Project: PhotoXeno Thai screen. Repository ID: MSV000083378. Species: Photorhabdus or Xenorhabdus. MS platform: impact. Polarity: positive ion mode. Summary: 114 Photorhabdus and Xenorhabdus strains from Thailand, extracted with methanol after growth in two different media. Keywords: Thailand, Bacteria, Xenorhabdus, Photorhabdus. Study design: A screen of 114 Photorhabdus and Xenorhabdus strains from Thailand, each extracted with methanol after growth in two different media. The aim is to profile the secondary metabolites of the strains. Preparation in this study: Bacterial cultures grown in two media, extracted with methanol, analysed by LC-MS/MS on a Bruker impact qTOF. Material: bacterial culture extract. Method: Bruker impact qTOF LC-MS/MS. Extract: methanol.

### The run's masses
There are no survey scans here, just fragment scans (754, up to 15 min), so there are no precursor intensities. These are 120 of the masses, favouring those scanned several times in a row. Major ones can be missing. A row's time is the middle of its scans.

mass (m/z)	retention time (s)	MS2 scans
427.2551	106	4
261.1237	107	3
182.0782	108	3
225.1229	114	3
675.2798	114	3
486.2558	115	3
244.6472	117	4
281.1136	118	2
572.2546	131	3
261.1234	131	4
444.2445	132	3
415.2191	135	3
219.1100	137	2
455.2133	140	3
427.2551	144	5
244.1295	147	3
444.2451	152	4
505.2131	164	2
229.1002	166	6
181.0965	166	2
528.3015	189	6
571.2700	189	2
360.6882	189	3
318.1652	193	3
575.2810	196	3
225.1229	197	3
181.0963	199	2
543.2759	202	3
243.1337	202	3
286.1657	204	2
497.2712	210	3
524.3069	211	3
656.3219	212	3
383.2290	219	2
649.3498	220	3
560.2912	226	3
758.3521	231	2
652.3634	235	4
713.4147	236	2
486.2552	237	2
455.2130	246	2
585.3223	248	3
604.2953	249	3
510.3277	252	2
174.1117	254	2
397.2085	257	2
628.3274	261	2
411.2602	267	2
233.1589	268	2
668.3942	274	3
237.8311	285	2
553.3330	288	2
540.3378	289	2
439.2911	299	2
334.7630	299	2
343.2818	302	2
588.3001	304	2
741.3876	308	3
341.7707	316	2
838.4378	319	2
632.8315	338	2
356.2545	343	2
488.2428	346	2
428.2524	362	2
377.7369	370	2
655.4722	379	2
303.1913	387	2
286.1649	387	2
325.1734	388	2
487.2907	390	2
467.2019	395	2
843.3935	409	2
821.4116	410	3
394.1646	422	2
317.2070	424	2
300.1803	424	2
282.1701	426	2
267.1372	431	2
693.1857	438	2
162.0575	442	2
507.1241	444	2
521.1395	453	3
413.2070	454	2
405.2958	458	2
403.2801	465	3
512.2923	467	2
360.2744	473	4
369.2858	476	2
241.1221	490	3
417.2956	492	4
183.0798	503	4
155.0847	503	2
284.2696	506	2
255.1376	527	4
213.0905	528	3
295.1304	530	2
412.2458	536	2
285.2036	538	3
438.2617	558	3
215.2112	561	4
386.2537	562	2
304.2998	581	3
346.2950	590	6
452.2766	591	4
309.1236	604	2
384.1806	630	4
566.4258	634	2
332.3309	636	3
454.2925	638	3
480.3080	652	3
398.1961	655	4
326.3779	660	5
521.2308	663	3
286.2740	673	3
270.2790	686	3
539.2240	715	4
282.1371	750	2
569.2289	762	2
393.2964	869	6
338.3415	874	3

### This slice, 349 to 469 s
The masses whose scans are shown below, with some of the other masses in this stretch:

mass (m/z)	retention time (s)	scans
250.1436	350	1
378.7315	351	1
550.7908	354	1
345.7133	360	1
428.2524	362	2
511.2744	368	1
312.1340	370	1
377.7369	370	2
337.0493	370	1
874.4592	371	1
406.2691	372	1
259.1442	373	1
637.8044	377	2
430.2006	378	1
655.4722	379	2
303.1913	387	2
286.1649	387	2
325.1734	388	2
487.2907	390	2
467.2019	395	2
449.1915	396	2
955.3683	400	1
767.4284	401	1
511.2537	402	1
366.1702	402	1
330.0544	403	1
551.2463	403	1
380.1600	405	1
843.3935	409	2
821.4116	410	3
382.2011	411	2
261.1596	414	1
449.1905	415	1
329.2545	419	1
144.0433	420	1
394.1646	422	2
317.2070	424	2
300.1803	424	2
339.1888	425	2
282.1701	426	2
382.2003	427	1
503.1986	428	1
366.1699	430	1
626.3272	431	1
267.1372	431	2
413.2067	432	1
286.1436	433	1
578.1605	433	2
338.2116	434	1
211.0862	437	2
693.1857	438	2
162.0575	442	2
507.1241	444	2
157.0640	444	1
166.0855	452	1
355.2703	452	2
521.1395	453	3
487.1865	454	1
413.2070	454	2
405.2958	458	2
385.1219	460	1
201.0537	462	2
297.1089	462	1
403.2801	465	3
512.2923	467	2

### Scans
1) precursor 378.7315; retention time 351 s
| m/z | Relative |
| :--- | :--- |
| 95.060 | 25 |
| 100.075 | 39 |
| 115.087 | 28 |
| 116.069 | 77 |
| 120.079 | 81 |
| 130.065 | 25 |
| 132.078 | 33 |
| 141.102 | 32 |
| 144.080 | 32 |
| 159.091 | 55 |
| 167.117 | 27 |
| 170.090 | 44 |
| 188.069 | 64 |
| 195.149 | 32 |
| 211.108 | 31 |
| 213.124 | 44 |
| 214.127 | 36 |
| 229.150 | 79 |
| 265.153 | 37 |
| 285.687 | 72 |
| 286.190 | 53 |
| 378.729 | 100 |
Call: Low-mass fragments fit 116.069 C5H10NO2+, 115.087 C5H11N2O+. No confident formula. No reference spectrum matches.

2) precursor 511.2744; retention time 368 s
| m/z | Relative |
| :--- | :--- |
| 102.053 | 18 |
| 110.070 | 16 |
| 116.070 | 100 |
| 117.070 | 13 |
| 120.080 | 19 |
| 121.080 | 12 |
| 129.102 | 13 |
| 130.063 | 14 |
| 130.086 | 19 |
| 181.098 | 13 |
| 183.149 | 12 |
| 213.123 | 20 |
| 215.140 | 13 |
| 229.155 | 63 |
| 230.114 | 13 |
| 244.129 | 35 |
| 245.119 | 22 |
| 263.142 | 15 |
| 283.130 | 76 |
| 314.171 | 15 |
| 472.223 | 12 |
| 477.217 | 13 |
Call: Low-mass fragments fit 116.070 C5H10NO2+, 102.053 C4H8NO2+. No confident formula. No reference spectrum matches.

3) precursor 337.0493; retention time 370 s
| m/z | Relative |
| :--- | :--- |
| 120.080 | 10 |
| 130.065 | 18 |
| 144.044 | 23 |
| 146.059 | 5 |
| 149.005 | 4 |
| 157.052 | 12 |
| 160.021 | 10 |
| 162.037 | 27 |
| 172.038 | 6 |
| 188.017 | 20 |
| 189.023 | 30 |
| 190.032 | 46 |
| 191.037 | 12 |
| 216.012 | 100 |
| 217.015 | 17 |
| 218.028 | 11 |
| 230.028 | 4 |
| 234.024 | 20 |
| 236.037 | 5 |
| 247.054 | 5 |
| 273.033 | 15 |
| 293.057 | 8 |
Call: Neutral losses: CH2O2 + H2O to 273.033. Candidate ion formulas, none certain: C14H14ClN4O2S+, score 0.16; C10H13N2O11+, score 0.16. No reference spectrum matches.

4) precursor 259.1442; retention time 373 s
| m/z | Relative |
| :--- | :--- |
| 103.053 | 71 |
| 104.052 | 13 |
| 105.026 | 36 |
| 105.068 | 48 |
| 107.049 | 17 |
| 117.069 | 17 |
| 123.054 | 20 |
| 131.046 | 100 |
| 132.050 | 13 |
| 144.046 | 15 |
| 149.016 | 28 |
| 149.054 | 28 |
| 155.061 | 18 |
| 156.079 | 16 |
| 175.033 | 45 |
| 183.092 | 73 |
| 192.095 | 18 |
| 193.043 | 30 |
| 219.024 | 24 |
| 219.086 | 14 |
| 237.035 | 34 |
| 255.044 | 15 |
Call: Ion formula probably C15H19N2O2+. A better scan would help confirm this. Some main peaks are unassigned, so the spectrum may be mixed.

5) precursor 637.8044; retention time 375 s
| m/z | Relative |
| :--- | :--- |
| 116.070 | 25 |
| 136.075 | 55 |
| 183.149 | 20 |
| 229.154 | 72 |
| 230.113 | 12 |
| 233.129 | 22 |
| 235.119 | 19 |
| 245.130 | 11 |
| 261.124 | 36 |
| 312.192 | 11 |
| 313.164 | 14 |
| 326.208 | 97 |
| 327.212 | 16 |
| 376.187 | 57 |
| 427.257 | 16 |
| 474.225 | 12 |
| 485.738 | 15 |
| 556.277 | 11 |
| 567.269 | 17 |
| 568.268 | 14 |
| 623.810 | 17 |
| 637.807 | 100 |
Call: Low-mass fragments fit 116.070 C5H10NO2+. No confident formula. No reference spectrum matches.

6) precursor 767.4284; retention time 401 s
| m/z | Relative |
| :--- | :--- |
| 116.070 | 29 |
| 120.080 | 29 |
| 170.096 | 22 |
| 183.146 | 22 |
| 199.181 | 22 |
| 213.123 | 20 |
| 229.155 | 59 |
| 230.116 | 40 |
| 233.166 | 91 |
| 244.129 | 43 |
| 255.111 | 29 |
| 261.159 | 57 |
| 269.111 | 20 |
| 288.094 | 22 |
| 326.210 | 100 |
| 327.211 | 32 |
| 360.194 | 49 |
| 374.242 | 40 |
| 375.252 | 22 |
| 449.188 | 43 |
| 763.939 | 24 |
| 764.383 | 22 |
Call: Low-mass fragments fit 116.070 C5H10NO2+. No confident formula. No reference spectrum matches.

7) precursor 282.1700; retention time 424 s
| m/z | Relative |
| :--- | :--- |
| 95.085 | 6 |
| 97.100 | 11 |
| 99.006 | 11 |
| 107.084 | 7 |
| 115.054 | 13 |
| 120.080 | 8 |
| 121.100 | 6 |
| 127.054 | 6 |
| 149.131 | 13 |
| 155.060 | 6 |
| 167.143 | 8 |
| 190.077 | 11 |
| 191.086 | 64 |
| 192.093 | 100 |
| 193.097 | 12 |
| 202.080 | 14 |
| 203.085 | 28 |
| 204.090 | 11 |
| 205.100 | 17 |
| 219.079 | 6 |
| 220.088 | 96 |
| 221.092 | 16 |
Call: Low-mass fragments fit 97.100 C7H13+, 95.085 C7H11+. No confident formula. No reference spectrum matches.

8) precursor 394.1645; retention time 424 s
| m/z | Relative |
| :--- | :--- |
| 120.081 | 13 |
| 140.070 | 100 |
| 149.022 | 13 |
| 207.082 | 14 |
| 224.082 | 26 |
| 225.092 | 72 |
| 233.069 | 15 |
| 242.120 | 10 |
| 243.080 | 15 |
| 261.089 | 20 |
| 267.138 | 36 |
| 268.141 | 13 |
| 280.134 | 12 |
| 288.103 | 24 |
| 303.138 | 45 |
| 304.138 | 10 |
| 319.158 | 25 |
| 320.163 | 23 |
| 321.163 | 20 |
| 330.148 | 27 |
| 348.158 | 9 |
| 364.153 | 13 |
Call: Neutral losses: CH2O to 364.153, CH2O2 + H2O to 330.148, C2H2O3 to 320.163. Candidate ion formulas, none certain: C15H28N3O7S+, score 0.14. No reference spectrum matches.

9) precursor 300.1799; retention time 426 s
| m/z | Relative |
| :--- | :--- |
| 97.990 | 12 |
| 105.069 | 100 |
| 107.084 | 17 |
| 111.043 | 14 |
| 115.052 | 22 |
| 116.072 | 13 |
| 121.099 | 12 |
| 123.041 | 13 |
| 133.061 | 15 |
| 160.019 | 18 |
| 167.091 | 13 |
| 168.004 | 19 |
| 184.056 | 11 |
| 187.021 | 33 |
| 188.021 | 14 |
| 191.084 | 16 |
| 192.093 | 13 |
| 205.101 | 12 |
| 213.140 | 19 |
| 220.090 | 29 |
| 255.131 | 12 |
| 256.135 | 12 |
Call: Ion formula probably C15H26NO5+. A better scan would help confirm this.

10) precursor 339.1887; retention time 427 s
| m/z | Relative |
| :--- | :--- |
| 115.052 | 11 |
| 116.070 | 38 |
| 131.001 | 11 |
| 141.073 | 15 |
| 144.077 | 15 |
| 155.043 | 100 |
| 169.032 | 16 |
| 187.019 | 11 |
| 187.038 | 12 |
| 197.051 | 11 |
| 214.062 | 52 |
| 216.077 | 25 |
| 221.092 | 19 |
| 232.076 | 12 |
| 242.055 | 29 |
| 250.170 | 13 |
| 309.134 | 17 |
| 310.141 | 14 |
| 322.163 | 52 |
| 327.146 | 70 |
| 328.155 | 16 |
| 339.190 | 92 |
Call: Ion formula probably C15H28N2NaO5+. A better scan would help confirm this.

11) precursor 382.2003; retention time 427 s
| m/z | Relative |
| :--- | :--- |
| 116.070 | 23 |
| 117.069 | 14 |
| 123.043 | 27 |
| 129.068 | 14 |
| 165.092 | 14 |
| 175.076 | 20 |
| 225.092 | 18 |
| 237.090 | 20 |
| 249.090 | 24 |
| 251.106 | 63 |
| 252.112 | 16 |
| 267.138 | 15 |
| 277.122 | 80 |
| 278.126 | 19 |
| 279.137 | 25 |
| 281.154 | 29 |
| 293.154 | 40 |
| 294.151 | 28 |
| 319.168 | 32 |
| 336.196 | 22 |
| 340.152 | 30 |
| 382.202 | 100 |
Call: Neutral losses: C3H6 to 340.152, CH2O2 to 336.196. Low-mass fragments fit 116.070 C5H10NO2+. No confident formula. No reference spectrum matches.

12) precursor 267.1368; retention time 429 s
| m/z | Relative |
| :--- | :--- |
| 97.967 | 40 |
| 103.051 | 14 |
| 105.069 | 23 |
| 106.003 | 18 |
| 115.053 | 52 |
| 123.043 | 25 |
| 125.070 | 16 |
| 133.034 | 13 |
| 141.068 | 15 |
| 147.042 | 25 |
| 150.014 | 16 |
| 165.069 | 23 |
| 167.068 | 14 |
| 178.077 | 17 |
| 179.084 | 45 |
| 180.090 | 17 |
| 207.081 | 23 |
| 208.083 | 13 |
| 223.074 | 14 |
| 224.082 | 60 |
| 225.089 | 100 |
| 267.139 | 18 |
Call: Ion formula probably C18H19O2+.
Peak formulas, by exact mass:
267.139 C18H19O2+ (precursor)
225.089 C15H13O2+ (loss of C3H6)
223.074 C15H11O2+ (loss of C3H8)
207.081 C15H11O+ (loss of C3H8O)
179.084 C14H11+ (loss of C4H8O2)
165.069 C13H9+ (loss of C5H10O2)
147.042 C9H7O2+ (loss of C9H12)
141.068 C11H9+ (loss of C7H10O2)
123.043 C7H7O2+ (loss of C11H12)
115.053 C9H7+ (loss of C9H12O2)
105.069 C8H9+ (loss of C10H10O2)

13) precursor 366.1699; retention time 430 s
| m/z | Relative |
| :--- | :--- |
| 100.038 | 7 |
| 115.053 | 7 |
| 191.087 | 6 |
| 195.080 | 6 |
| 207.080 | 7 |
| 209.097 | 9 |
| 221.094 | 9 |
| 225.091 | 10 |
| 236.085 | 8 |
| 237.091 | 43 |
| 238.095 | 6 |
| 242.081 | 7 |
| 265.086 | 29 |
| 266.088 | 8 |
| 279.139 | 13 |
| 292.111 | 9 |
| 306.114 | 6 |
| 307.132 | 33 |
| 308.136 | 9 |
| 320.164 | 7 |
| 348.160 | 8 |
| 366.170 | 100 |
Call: Ion formula probably C22H24NO4+.
Peak formulas, by exact mass:
366.170 C22H24NO4+ (precursor)
348.160 C22H22NO3+ (loss of H2O)
320.164 C21H22NO2+ (loss of CH2O2)
307.132 C20H19O3+ (loss of C2H5NO)
279.139 C19H19O2+ (loss of C3H5NO2)
242.081 C14H12NO3+ (loss of C8H12O)
237.091 C16H13O2+ (loss of C6H11NO2)
225.091 C15H13O2+ (loss of C7H11NO2)
221.094 C16H13O+ (loss of C6H11NO3)
207.080 C15H11O+ (loss of C7H13NO3)
195.080 C14H11O+ (loss of C8H13NO3)
115.053 C9H7+
100.038 C4H6NO2+

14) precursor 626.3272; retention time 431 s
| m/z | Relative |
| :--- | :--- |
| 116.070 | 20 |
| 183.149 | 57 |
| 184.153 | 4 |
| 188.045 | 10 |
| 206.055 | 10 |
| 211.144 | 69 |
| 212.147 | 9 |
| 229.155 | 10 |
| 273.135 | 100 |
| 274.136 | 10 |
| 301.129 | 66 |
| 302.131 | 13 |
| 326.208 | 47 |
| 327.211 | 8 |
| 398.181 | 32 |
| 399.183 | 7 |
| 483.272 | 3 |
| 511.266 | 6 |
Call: Likely formula C31H43N7O7 ([M+H]+, ion C31H44N7O7+).
Peak formulas, by exact mass:
398.181 C20H24N5O4+
206.055 C9H8N3O3+
188.045 C9H6N3O2+
183.149 C10H19N2O+
116.070 C5H10NO2+

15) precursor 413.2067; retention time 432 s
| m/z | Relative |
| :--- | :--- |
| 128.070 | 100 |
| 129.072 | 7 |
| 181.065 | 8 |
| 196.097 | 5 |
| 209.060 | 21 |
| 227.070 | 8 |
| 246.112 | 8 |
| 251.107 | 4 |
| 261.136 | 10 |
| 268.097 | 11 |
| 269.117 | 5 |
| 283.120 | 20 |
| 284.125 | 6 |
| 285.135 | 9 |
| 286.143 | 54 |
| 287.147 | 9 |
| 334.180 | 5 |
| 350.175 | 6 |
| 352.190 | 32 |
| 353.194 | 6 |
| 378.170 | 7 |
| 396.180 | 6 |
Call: Ion formula probably C23H29N2O5+.
Peak formulas, by exact mass:
396.180 C23H26NO5+ (loss of NH3)
378.170 C23H24NO4+ (loss of H2O + NH3)
352.190 C22H26NO3+ (loss of CH3NO2)
350.175 C22H24NO3+ (loss of CH5NO2)
334.180 C22H24NO2+ (loss of CH5NO3)
286.143 C17H20NO3+ (loss of C6H9NO2)
285.135 C20H17N2+
283.120 C20H15N2+
269.117 C17H17O3+ (loss of C6H12N2O2)
268.097 C16H14NO3+ (loss of C7H15NO2)
261.136 C18H17N2+ (loss of C5H12O5)
251.107 C17H15O2+ (loss of C6H14N2O3)
246.112 C14H16NO3+ (loss of C9H13NO2)
227.070 C14H11O3+ (loss of C9H18N2O2)
209.060 C14H9O2+
196.097 C10H14NO3+
181.065 C13H9O+
128.070 C6H10NO2+

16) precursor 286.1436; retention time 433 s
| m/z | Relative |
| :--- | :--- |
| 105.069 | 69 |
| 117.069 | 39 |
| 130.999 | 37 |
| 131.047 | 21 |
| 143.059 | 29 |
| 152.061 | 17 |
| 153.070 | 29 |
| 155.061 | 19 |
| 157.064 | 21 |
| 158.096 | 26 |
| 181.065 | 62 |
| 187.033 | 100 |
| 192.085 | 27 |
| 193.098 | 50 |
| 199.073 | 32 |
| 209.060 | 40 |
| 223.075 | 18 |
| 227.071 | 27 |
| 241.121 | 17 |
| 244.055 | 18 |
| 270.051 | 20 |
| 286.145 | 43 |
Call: Ion formula probably C17H20NO3+.
Peak formulas, by exact mass:
241.121 C16H17O2+ (loss of CH3NO)
227.071 C14H11O3+ (loss of C3H9N)
223.075 C15H11O2+
199.073 C13H11O2+ (loss of C4H9NO)
193.098 C15H13+ (loss of C2H7NO3)
181.065 C13H9O+ (loss of C4H11NO2)
158.096 C11H12N+ (loss of C6H8O3)
157.064 C11H9O+ (loss of C6H11NO2)
153.070 C12H9+ (loss of C5H11NO3)
131.047 C9H7O+ (loss of C8H13NO2)
117.069 C9H9+ (loss of C8H11NO3)
105.069 C8H9+ (loss of C9H11NO3)

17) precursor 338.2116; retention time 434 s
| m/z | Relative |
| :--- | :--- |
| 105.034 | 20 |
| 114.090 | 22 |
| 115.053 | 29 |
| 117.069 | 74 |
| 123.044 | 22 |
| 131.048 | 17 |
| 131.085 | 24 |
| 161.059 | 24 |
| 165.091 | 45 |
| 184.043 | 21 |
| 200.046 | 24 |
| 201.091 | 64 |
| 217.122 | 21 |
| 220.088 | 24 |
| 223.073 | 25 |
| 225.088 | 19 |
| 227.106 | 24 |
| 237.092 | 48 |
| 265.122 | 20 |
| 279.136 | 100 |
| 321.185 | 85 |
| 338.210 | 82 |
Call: Neutral losses: NH3 to 321.185, C3H9N to 279.136. Candidate ion formulas, none certain: C19H32NO2S+, score 0.51; C22H28NO2+, score 0.48. Under C19H32NO2S+: assigned product ions: 321.185 C19H29O2S+, 279.136 C16H23O2S+, 265.122 C15H21O2S+, 237.092 C13H17O2S+, 227.106 C12H19O2S+, 201.091 C10H17O2S+, 184.043 C8H10NO2S+, 165.091 C10H13O2+, 161.059 C10H9O2+, 131.085 C10H11+, 131.048 C9H7O+, 123.044 C7H7O2+, 117.069 C9H9+, 115.053 C9H7+, 114.090 C6H12NO+, 105.034 C7H5O+. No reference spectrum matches.

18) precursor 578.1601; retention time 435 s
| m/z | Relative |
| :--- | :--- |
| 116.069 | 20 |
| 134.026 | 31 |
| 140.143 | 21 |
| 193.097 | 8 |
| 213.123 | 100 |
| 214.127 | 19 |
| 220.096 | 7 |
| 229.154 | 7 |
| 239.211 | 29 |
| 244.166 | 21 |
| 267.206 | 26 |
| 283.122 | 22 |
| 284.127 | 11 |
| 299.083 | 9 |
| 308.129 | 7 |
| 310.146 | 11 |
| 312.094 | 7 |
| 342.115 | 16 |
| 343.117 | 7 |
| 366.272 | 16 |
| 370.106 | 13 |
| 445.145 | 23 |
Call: Low-mass fragments fit 140.143 C9H18N+, 116.069 C5H10NO2+. No confident formula. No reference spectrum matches.

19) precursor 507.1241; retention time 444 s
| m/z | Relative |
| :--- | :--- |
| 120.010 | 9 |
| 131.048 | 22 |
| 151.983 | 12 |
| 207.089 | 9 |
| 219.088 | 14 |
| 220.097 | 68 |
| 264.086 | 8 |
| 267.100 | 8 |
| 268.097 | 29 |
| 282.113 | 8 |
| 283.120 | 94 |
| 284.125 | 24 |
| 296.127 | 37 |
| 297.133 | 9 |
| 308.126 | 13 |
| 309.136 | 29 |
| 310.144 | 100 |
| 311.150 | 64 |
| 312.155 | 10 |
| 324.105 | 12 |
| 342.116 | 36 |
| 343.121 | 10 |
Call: Likely metal adduct ion.

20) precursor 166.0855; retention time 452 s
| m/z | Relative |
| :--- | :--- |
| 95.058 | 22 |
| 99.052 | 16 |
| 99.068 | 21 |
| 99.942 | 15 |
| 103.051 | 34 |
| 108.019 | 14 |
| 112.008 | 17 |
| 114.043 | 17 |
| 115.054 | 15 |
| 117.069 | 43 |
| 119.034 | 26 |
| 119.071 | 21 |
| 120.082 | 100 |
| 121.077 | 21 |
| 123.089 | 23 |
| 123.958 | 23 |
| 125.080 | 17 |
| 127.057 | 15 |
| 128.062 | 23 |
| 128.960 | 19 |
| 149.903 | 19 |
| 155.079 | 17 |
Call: Likely formula C9H11NO2 ([M+H]+, ion C9H12NO2+). Some main peaks are unassigned, so the spectrum may be mixed.

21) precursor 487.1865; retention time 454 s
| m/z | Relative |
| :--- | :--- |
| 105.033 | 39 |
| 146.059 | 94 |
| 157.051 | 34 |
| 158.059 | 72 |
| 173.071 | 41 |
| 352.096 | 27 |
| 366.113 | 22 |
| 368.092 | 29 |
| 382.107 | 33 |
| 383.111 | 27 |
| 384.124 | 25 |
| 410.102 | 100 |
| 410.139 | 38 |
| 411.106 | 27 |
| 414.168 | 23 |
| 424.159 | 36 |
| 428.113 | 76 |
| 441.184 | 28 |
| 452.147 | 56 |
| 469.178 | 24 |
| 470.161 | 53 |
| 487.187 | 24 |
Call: Likely formula C28H26N2O6 ([M+H]+, ion C28H27N2O6+).
Peak formulas, by exact mass:
487.187 C28H27N2O6+ (precursor)
470.161 C28H24NO6+ (loss of NH3)
452.147 C28H22NO5+ (loss of H2O + NH3)
428.113 C25H18NO6+ (loss of C3H9N)
414.168 C26H24NO4+ (loss of C2H3NO2)
410.139 C26H20NO4+ (loss of C2H7NO2)
410.102 C25H16NO5+
382.107 C24H16NO4+ (loss of C4H11NO2)
173.071 C10H9N2O+
158.059 C10H8NO+
146.059 C9H8NO+
105.033 C7H5O+

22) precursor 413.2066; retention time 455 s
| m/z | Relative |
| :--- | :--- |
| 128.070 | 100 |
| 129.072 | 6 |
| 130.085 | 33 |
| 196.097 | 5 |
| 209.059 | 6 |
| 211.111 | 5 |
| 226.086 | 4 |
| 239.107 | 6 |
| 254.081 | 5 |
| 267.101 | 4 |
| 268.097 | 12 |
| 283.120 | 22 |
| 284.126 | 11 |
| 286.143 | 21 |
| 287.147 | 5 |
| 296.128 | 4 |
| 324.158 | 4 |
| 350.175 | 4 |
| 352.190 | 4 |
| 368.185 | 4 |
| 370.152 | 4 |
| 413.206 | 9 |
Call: Candidate ion formulas, none certain: C23H29N2O5+, score 0.54; C20H33N2O5S+, score 0.44. The first would be C23H28N2O5 as [M+H]+. Under C23H29N2O5+: peaks explained: 368.185 C22H26NO4+, 350.175 C22H24NO3+, 286.143 C17H20NO3+, 283.120 C20H15N2+, 268.097 C16H14NO3+, 267.101 C17H15O3+, 254.081 C15H12NO3+, 239.107 C16H15O2+, 211.111 C15H15O+, 209.059 C14H9O2+, 196.097 C10H14NO3+, 130.085 C6H12NO2+, 128.070 C6H10NO2+. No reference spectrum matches.

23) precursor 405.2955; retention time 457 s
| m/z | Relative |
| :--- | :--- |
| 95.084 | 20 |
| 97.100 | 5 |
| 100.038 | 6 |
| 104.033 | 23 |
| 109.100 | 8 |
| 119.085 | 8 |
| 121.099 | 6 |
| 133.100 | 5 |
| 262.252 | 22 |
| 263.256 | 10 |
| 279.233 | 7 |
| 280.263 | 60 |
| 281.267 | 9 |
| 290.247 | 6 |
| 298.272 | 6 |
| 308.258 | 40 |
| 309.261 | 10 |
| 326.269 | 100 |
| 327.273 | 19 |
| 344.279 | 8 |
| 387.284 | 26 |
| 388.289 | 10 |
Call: Likely formula C20H40N2O6 ([M+H]+, ion C20H41N2O6+).
Peak formulas, by exact mass:
387.284 C20H39N2O5+ (loss of H2O)
344.279 C19H38NO4+ (loss of CH3NO2)
326.269 C19H36NO3+ (loss of CH5NO3)
308.258 C19H34NO2+
298.272 C18H36NO2+ (loss of C2H5NO4)
290.247 C19H32NO+
280.263 C18H34NO+ (loss of C2H7NO5)
262.252 C18H32N+
133.100 C10H13+
121.099 C9H13+
119.085 C9H11+
109.100 C8H13+
104.033 C3H6NO3+
100.038 C4H6NO2+
97.100 C7H13+
95.084 C7H11+

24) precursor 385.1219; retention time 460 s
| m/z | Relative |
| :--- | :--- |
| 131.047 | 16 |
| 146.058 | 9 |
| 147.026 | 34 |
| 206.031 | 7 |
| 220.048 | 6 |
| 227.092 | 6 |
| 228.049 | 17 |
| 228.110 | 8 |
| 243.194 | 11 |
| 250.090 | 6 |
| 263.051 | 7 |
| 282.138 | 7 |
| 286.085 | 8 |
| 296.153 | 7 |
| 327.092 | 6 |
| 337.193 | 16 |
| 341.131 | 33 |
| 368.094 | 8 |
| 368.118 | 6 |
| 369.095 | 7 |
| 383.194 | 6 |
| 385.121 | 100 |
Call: Neutral losses: NH3 to 368.094, CO2 to 341.131. Candidate ion formulas, none certain: C17H25N2O4S2+, score 0.25. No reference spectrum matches.

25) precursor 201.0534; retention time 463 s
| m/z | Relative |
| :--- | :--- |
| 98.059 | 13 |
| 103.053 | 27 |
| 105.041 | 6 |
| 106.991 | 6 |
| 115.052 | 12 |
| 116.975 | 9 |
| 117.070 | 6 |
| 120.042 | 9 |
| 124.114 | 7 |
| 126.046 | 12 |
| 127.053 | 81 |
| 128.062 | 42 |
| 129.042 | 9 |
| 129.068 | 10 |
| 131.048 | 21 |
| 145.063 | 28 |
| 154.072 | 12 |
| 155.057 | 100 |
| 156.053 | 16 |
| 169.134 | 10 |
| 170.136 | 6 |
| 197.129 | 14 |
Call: Neutral losses: C2H2O3 to 127.053, C3H2O3 to 115.052. No confident formula. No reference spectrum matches.

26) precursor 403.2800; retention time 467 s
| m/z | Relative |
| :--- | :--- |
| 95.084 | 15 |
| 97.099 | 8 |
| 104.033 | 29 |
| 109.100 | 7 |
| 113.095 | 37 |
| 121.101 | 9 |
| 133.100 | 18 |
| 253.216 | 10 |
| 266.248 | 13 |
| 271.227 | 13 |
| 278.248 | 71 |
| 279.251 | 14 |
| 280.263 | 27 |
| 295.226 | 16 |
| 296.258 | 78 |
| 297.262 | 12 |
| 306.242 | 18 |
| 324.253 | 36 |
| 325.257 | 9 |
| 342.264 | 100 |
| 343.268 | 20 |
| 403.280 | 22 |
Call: Low-mass fragments fit 104.033 C3H6NO3+, 97.099 C7H13+. No confident formula. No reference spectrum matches.

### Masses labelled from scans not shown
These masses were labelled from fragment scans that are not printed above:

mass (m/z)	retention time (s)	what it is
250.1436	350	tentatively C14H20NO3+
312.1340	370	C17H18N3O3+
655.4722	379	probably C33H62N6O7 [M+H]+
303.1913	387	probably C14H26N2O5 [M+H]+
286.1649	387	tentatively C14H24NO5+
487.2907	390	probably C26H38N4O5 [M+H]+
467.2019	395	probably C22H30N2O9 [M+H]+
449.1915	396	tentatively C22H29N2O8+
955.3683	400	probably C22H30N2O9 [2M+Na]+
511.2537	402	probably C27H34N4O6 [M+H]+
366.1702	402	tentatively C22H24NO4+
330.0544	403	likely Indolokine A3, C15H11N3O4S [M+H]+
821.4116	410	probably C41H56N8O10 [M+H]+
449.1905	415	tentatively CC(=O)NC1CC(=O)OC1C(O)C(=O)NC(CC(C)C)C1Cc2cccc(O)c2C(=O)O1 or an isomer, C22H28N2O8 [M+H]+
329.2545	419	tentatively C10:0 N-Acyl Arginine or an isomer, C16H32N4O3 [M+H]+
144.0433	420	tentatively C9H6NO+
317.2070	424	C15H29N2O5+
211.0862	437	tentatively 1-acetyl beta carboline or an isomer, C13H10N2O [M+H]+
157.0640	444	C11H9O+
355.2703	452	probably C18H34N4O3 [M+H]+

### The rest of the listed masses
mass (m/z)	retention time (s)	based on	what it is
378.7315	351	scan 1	unassigned
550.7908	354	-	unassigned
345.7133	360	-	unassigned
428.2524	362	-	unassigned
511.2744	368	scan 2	unassigned
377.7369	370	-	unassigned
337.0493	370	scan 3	unassigned
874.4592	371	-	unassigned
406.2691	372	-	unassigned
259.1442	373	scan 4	tentatively C15H19N2O2+ (the spectrum may be mixed)
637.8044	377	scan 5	unassigned
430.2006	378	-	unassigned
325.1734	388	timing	probably [M+Na]+ of the molecule that gives 303.1913 (C14H26N2O5)
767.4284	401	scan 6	unassigned
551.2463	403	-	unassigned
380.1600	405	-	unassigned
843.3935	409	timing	probably [M+Na]+ of the molecule that gives 821.4116 (C41H56N8O10)
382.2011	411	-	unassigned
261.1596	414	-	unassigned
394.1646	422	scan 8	unassigned
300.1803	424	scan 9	tentatively C15H26NO5+
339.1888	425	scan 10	tentatively C15H28N2NaO5+
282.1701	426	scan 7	unassigned
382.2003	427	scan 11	unassigned
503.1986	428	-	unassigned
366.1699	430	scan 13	tentatively C22H24NO4+
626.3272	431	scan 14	probably C31H43N7O7 [M+H]+
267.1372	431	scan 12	tentatively C18H19O2+
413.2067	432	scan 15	tentatively C23H29N2O5+
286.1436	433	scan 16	tentatively C17H20NO3+
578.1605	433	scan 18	unassigned
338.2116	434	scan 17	unassigned
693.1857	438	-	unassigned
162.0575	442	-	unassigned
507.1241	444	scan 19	probably a metal adduct ion
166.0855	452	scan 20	probably C9H11NO2 [M+H]+ (the spectrum may be mixed)
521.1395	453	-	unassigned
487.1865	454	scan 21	probably C28H26N2O6 [M+H]+
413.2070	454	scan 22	unassigned
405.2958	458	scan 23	probably C20H40N2O6 [M+H]+
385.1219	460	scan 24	unassigned
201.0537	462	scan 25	unassigned
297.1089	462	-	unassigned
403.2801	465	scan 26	unassigned
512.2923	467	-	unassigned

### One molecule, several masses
- At 387 s, 2 masses probably come from one molecule, C14H26N2O5: 303.1913 [M+H]+ and 325.1734 [M+Na]+.
- At 410 s, 2 masses probably come from one molecule, C41H56N8O10: 821.4116 [M+H]+ and 843.3935 [M+Na]+.